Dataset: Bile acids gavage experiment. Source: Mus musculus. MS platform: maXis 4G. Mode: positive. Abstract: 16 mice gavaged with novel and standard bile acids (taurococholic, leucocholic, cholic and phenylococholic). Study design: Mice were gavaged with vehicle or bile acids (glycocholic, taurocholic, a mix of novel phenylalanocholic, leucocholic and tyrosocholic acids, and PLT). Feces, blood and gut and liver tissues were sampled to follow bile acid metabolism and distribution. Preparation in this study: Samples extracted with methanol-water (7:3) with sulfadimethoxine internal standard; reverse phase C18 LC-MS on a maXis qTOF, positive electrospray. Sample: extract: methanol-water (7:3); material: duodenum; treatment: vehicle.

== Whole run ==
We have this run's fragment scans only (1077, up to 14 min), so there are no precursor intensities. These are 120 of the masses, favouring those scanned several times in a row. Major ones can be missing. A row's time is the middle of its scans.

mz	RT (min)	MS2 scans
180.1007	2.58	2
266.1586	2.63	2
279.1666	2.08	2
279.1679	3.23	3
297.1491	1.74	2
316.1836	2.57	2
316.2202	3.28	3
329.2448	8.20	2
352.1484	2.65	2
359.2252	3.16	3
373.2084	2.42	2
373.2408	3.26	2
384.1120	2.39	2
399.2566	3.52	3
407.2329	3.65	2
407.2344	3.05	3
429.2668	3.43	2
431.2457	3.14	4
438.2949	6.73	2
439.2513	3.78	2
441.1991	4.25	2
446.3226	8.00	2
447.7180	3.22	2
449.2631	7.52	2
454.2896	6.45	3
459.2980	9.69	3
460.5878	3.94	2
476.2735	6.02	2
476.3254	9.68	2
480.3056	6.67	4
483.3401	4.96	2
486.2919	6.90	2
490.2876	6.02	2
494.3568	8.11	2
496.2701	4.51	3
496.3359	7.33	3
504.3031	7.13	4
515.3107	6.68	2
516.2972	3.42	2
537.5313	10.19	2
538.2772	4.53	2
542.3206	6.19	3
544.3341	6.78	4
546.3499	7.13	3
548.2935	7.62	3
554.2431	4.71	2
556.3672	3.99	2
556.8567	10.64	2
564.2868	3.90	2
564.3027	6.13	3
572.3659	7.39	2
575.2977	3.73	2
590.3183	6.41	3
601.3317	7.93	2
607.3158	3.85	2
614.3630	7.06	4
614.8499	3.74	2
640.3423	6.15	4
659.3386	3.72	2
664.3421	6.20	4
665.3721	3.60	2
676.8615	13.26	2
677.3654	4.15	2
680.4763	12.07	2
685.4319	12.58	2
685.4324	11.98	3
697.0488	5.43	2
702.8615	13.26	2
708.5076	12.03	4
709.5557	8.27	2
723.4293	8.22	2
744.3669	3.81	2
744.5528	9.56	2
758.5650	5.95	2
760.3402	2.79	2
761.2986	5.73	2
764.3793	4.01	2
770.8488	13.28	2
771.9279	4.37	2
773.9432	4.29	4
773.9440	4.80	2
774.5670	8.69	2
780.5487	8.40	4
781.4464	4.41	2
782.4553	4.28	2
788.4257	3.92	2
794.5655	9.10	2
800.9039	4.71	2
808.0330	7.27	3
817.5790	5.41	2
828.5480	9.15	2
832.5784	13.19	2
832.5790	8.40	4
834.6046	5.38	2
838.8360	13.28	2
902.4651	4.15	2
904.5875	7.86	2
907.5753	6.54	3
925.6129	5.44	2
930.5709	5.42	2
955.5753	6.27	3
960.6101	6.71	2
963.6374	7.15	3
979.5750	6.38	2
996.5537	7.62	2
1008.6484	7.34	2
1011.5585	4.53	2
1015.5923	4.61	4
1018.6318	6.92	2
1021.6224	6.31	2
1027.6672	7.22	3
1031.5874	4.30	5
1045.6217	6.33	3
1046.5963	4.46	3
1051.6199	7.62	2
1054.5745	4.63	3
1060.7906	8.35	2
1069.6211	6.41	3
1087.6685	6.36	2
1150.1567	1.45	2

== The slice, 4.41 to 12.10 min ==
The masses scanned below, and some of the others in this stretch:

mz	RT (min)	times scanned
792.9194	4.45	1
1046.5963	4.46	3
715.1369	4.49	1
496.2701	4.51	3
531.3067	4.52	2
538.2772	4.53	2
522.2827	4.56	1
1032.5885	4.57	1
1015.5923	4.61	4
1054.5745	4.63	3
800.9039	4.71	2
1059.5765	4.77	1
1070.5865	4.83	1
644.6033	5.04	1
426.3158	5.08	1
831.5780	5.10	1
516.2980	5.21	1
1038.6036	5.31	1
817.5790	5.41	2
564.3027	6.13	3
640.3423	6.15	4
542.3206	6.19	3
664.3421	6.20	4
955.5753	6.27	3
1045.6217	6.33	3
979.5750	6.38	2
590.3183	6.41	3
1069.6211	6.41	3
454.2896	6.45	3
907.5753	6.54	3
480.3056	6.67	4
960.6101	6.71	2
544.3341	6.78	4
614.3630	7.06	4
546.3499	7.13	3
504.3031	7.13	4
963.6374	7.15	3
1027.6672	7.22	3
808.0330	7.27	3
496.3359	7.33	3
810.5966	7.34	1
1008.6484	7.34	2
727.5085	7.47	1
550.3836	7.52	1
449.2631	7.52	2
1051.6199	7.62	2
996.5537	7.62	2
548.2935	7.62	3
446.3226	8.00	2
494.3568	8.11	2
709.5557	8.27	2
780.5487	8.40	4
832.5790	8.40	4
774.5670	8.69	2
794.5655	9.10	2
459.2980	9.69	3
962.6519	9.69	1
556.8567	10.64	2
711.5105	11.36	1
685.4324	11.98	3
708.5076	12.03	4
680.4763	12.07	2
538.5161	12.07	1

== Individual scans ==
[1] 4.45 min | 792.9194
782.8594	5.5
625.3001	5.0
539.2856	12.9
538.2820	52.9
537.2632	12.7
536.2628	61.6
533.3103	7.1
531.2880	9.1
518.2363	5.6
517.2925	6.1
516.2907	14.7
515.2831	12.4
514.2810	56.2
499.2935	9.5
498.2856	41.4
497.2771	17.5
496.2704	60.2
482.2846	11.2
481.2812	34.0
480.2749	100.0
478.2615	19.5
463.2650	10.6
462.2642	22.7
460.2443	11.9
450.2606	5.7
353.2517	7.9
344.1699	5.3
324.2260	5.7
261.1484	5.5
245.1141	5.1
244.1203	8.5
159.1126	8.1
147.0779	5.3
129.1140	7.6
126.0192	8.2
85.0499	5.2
Small ions: 129.1140 C5H13N4+, 126.0192 C5H4NO3+.

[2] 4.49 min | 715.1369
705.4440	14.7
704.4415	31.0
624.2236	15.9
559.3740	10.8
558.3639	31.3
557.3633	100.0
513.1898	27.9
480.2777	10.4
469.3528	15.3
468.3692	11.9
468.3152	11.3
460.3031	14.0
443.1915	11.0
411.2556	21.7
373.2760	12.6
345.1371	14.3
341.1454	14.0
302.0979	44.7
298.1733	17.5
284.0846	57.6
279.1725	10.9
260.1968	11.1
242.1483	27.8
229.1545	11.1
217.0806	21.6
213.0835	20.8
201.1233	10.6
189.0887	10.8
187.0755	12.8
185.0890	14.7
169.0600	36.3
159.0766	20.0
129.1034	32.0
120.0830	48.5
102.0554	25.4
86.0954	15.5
Small ions: 159.0766 C6H11N2O3+, 102.0554 C4H8NO2+.

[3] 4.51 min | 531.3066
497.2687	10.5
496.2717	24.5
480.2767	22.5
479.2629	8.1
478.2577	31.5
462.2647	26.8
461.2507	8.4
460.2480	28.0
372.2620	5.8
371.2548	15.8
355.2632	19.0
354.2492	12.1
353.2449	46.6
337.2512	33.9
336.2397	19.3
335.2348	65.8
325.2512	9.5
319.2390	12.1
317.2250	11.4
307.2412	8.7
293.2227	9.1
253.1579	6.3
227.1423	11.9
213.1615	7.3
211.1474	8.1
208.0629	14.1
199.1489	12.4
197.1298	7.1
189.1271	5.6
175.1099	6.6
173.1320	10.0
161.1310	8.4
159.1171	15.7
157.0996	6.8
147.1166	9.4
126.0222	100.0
Ion formula probably C26H47N2O7S+. Likely class: Steroids and steroid derivatives.
Fragment ions: 497.2687 = C25H41N2O6S+; 496.2717 = C26H42NO6S+ (H2O + NH3 lost); 460.2480 = C23H40O7S+•; 371.2548 = C19H35N2O5+; 355.2632 = C24H35O2+; 353.2449 = C19H33N2O4+; 335.2348 = C19H31N2O3+; 319.2390 = C19H31N2O2+; 307.2412 = C15H35N2O2S+; 293.2227 = C17H29N2O2+; 253.1579 = C10H25N2O3S+; 208.0629 = C13H8N2O+•; 199.1489 = C15H19+; 197.1298 = C10H17N2O2+; 189.1271 = C13H17O+; 173.1320 = C13H17+; 159.1171 = C12H15+; 147.1166 = C11H15+; 126.0222 = C2H8NO3S+
Structure candidates for C26H43NO7S [M+NH4]+, most likely first: CC(CCC(=O)NCCS(=O)(=O)O)C1CCC2C3C(=O)C(O)C4CC(O)CCC4(C)C3CCC12C (in silico): 0.14; other: 0.86

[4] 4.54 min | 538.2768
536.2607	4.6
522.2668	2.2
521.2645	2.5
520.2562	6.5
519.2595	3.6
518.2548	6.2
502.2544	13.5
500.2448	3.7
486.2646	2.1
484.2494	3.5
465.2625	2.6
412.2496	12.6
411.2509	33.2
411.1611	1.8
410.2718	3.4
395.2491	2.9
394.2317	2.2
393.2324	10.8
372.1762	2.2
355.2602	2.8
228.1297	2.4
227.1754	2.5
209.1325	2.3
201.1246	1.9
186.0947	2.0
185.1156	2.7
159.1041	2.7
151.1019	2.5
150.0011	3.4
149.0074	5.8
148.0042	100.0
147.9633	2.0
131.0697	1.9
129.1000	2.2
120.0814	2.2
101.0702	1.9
Ion C26H45NNaO7S+, likely [M+Na]+ of C26H45NO7S; structure open.
Fragment ions: 393.2324 = C19H37O6S+
Structure candidates for C26H45NO7S [M+Na]+, most likely first: taurohyocholic acid, CC(CCC(=O)NCCS(=O)(=O)O)C1CCC2C3C(O)C(O)C4CC(O)CCC4(C)C3CCC12C: 0.16; Taurocholic acid, CC(CCC(=O)NCCS(=O)(=O)O)C1CCC2C3C(O)CC4CC(O)CCC4(C)C3CC(O)C12C: 0.12; CC(CCC(=O)NCCS(=O)(=O)O)C1CCC2C3CC(O)C4CC(O)CCC4(C)C3CC(O)C12C: 0.04; CC(CCC(=O)NCCS(=O)(=O)O)C1CCC2C3C(O)CC4CC(O)CCC4(C)C3C(O)CC12C: 0.03; other: 0.65

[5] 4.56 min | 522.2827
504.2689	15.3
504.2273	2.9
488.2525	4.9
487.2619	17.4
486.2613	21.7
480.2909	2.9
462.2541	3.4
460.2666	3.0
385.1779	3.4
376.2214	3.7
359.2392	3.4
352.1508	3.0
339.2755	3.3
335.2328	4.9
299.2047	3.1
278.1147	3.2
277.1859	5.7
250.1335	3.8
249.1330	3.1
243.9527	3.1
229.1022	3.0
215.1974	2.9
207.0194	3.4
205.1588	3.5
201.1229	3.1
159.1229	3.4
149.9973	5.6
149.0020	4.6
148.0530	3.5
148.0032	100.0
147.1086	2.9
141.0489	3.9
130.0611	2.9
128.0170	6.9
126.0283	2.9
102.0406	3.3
Ion C26H45NNaO6S+, likely [M+Na]+ of C26H45NO6S; structure open. Likely class: Steroids and steroid derivatives.
Fragment ions: 128.0170 = C5H6NOS+

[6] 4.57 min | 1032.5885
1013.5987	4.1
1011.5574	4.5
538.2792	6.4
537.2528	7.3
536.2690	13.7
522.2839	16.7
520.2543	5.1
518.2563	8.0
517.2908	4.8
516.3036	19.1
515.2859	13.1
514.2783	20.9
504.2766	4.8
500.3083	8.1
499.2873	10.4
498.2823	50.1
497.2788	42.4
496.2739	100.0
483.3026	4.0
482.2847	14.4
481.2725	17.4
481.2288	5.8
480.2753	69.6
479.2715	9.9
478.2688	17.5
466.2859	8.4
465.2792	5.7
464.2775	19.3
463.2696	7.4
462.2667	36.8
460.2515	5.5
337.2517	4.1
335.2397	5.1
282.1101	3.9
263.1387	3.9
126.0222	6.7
Composition C52H91N2O14S2+; not identified further. What was isolated is the M+1 isotope of that ion.

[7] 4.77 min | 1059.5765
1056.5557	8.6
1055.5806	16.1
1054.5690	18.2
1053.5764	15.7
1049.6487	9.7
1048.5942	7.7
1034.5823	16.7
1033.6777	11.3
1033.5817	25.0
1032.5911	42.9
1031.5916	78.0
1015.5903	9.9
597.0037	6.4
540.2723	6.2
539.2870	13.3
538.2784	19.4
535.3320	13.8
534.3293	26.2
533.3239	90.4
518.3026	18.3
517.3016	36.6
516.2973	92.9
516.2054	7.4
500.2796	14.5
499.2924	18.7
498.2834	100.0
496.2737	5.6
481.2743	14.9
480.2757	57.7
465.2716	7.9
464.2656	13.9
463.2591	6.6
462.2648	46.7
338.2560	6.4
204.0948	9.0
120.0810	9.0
Losses from the precursor: CO to 1031.5916. Small ions: 120.0810 C8H10N+.

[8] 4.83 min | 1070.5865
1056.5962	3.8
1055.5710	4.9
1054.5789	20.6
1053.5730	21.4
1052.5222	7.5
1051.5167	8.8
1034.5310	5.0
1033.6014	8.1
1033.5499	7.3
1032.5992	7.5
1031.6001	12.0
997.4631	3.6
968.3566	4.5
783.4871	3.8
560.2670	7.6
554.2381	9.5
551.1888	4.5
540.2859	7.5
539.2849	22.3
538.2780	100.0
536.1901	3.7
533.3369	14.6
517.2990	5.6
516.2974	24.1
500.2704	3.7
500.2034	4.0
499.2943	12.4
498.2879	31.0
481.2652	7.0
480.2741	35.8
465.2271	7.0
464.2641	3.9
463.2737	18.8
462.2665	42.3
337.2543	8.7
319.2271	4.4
Ion formula probably C52H93N3NaO14S2+. This ion alone may not settle the call.
Fragment ions: 1054.5789 = C52H91N2NaO14S2+•; 1053.5730 = C52H90N2NaO14S2+ (NH3 lost); 319.2271 = C20H31O3+

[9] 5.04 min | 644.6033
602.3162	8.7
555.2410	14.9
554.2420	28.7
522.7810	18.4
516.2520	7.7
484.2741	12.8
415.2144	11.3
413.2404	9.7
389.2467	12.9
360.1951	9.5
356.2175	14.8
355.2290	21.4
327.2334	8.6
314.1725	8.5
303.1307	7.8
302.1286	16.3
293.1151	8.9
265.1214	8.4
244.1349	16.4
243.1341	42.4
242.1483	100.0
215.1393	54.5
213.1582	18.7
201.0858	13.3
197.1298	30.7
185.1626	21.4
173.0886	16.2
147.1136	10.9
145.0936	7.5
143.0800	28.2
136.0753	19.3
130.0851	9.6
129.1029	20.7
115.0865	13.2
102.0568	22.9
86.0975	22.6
Small ions: 147.1136 C6H15N2O2+, 129.1029 C6H13N2O+, 115.0865 C5H11N2O+.

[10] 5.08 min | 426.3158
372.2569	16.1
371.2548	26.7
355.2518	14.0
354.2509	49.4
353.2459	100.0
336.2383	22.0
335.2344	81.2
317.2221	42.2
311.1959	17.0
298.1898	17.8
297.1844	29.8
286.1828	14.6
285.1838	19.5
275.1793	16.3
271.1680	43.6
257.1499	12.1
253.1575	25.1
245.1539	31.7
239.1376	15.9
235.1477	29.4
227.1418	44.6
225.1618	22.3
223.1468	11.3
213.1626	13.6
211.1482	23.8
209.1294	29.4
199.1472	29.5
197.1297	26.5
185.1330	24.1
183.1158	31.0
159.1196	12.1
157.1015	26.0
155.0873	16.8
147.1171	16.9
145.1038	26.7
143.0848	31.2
Small ions: 157.1015 C12H13+, 147.1171 C11H15+.

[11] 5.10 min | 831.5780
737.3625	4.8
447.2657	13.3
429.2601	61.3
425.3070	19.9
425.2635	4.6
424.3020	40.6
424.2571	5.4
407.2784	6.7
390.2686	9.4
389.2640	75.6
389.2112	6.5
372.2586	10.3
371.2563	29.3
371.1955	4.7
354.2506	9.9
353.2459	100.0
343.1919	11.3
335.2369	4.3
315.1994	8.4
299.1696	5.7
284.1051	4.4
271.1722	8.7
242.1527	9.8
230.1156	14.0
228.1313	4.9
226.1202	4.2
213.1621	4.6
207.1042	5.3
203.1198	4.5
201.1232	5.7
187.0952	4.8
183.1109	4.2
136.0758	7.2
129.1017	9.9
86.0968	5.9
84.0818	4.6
Small ions: 136.0758 C8H10NO+, 86.0968 C5H12N+.

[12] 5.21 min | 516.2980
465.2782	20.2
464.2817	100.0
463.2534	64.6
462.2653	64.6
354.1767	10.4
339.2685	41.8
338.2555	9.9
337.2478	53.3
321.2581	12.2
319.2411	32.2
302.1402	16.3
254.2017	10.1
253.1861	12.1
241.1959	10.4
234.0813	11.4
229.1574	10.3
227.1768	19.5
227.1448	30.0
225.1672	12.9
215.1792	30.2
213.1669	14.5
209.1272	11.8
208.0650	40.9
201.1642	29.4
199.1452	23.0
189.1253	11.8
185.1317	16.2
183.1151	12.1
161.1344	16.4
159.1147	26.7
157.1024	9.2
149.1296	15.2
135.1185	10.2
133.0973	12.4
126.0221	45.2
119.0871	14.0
Ion formula probably C26H46NO7S+. A better scan would help confirm this.
Fragment ions: 463.2534 = C26H39O5S+ (2 H2O + NH3 lost); 339.2685 = C24H35O+; 338.2555 = C16H36NO6+; 321.2581 = C24H33+; 241.1959 = C18H25+; 225.1672 = C14H25S+; 215.1792 = C16H23+; 213.1669 = C13H25S+; 208.0650 = C7H14NO4S+; 201.1642 = C15H21+; 157.1024 = C12H13+; 126.0221 = C2H8NO3S+
Structure candidates for C26H45NO7S [M+H]+, most likely first: taurohyocholic acid, CC(CCC(=O)NCCS(=O)(=O)O)C1CCC2C3C(O)C(O)C4CC(O)CCC4(C)C3CCC12C: 0.12; CC(CCC(=O)NCCS(=O)(=O)O)C1CCC2C3(O)CCC4CC(O)CCC4(C)C3CC(O)C12C: 0.04; CC(CCC(=O)NCCS(=O)(=O)O)C1CCC2C3CC(O)C4CC(O)CCC4(C)C3CC(O)C12C: 0.03; other: 0.81

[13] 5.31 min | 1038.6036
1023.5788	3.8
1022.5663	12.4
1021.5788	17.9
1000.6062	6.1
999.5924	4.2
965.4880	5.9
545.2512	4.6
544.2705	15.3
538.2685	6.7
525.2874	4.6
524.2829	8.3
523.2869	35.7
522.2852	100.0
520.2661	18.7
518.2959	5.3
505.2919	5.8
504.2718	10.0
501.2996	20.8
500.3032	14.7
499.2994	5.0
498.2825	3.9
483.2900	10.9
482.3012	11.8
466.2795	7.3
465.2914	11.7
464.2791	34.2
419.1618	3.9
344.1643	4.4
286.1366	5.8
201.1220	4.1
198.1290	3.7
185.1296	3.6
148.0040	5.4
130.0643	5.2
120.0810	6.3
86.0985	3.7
Composition C52H93N3NaO12S2+; not identified further. This ion alone may not settle the call. Much of the strong signal is not assigned to this ion.

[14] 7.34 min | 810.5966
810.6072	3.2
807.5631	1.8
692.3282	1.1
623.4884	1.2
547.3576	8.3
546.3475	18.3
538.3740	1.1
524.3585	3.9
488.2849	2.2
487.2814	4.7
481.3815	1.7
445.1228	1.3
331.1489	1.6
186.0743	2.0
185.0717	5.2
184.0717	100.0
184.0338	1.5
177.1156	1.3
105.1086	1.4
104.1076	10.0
Composition C46H85NO8P+; not identified further. A better scan would help confirm this.

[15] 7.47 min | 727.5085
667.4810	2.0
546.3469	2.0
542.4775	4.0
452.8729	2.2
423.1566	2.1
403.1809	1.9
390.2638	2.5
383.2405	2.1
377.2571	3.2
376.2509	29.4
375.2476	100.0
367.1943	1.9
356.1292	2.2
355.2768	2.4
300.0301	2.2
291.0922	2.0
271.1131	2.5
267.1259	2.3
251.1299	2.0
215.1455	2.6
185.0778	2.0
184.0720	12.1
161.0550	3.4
Ion formula probably C42H72NaO8+. A better scan would help confirm this.

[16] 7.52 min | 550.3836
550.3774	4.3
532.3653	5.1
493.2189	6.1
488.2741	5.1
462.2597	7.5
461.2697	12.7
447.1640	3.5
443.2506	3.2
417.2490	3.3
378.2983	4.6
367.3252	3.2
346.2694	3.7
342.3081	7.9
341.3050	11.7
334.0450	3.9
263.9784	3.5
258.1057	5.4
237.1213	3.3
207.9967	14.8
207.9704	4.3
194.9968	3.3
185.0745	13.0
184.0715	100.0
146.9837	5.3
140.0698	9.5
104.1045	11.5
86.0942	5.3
Composition C28H57NO7P+; not identified further. A better scan would help confirm this.

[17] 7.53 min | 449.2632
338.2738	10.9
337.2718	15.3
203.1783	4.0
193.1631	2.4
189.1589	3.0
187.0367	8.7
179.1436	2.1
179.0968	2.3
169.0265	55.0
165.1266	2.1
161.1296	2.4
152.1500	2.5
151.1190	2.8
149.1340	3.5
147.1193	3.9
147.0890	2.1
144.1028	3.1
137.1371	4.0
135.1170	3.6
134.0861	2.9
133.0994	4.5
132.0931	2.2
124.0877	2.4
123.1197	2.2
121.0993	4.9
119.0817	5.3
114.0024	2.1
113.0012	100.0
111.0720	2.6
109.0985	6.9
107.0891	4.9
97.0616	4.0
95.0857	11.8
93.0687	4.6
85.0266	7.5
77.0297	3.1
Ion formula probably C22H42O7P+. A better scan would help confirm this.

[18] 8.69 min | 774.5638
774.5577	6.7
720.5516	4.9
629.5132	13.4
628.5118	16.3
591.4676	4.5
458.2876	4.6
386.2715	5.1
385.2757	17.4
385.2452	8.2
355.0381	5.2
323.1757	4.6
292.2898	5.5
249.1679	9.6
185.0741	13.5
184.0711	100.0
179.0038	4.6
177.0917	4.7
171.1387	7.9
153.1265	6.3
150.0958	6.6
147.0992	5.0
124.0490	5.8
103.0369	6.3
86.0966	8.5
Losses from the precursor: C6H10O4 to 628.5118. Small ions: 171.1387 C10H19O2+, 86.0966 C5H12N+.

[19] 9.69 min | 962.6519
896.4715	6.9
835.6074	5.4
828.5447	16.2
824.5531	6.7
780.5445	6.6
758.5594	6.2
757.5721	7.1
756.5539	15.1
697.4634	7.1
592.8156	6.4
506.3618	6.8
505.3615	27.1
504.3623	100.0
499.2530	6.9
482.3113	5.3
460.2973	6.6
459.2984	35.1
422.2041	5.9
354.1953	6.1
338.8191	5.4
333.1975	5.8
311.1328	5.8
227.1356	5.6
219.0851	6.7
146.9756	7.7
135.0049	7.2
Ion formula probably C58H94NO6P2+. This ion alone may not settle the call.
Fragment ions: 828.5447 = C48H80NO6P2+; 824.5531 = C49H80NO5P2+; 780.5445 = C44H80NO6P2+; 757.5721 = C50H78O3P+; 499.2530 = C29H41O3P2+; 354.1953 = C15H34NO4P2+

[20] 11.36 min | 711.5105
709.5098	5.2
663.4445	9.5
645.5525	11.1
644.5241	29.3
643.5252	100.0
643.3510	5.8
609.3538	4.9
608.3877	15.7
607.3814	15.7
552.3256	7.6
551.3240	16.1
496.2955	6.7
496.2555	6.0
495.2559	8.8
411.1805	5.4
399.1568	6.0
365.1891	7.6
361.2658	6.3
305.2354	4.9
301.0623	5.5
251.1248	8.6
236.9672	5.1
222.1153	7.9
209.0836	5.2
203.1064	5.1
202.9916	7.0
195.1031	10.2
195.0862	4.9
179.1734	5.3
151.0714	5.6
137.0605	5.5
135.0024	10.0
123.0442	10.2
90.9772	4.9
Small ions: 137.0605 C8H9O2+, 123.0442 C7H7O2+.

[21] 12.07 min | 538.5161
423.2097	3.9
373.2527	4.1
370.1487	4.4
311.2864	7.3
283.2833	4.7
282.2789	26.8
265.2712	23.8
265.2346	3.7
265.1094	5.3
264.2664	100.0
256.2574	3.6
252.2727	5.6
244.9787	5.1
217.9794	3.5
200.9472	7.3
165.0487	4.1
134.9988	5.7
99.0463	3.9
Composition C34H68NO3+; not identified further. A better scan would help confirm this.

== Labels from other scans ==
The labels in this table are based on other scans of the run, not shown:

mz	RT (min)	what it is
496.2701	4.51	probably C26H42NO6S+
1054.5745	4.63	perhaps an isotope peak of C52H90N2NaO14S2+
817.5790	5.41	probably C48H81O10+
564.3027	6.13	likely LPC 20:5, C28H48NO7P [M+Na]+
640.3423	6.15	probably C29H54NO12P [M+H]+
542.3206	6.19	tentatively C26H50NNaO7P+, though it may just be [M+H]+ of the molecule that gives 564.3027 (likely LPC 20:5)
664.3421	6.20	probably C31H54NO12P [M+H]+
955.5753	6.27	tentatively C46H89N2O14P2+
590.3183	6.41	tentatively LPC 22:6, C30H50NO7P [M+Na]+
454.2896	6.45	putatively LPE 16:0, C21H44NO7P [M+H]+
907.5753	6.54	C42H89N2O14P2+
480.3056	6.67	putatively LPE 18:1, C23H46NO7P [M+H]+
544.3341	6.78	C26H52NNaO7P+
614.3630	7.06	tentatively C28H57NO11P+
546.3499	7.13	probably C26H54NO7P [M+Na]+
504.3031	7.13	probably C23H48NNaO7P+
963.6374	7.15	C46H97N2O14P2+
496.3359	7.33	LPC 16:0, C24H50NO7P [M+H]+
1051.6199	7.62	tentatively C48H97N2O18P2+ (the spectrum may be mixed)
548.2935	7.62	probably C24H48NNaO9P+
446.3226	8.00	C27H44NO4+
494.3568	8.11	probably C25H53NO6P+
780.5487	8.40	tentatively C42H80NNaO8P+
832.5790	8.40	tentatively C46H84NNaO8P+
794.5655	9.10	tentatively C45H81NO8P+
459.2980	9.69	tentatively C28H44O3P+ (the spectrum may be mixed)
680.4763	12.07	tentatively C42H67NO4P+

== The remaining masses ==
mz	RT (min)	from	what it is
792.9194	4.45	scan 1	not assigned
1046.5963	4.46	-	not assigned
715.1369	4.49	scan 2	not assigned
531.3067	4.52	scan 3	tentatively C26H47N2O7S+
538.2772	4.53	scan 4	probably C26H45NO7S [M+Na]+
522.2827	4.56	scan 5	probably C26H45NO6S [M+Na]+
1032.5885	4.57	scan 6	perhaps an isotope peak of C52H91N2O14S2+
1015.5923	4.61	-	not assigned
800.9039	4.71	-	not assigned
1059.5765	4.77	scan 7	not assigned
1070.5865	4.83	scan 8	tentatively C52H93N3NaO14S2+
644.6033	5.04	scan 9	not assigned
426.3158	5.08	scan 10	not assigned
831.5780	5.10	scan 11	not assigned
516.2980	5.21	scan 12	tentatively C26H46NO7S+
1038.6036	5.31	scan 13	probably C52H93N3NaO12S2+ (the spectrum may be mixed)
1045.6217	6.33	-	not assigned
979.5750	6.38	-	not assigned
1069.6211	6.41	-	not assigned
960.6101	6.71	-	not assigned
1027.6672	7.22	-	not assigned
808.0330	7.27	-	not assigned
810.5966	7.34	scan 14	probably C46H85NO8P+
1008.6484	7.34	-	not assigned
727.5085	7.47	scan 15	tentatively C42H72NaO8+
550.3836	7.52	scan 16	probably C28H57NO7P+
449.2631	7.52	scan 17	tentatively C22H42O7P+
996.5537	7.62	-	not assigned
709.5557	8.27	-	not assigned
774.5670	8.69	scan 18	not assigned
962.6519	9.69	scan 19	tentatively C58H94NO6P2+
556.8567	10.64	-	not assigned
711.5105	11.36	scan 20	not assigned
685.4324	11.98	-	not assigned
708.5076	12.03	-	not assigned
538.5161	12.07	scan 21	probably C34H68NO3+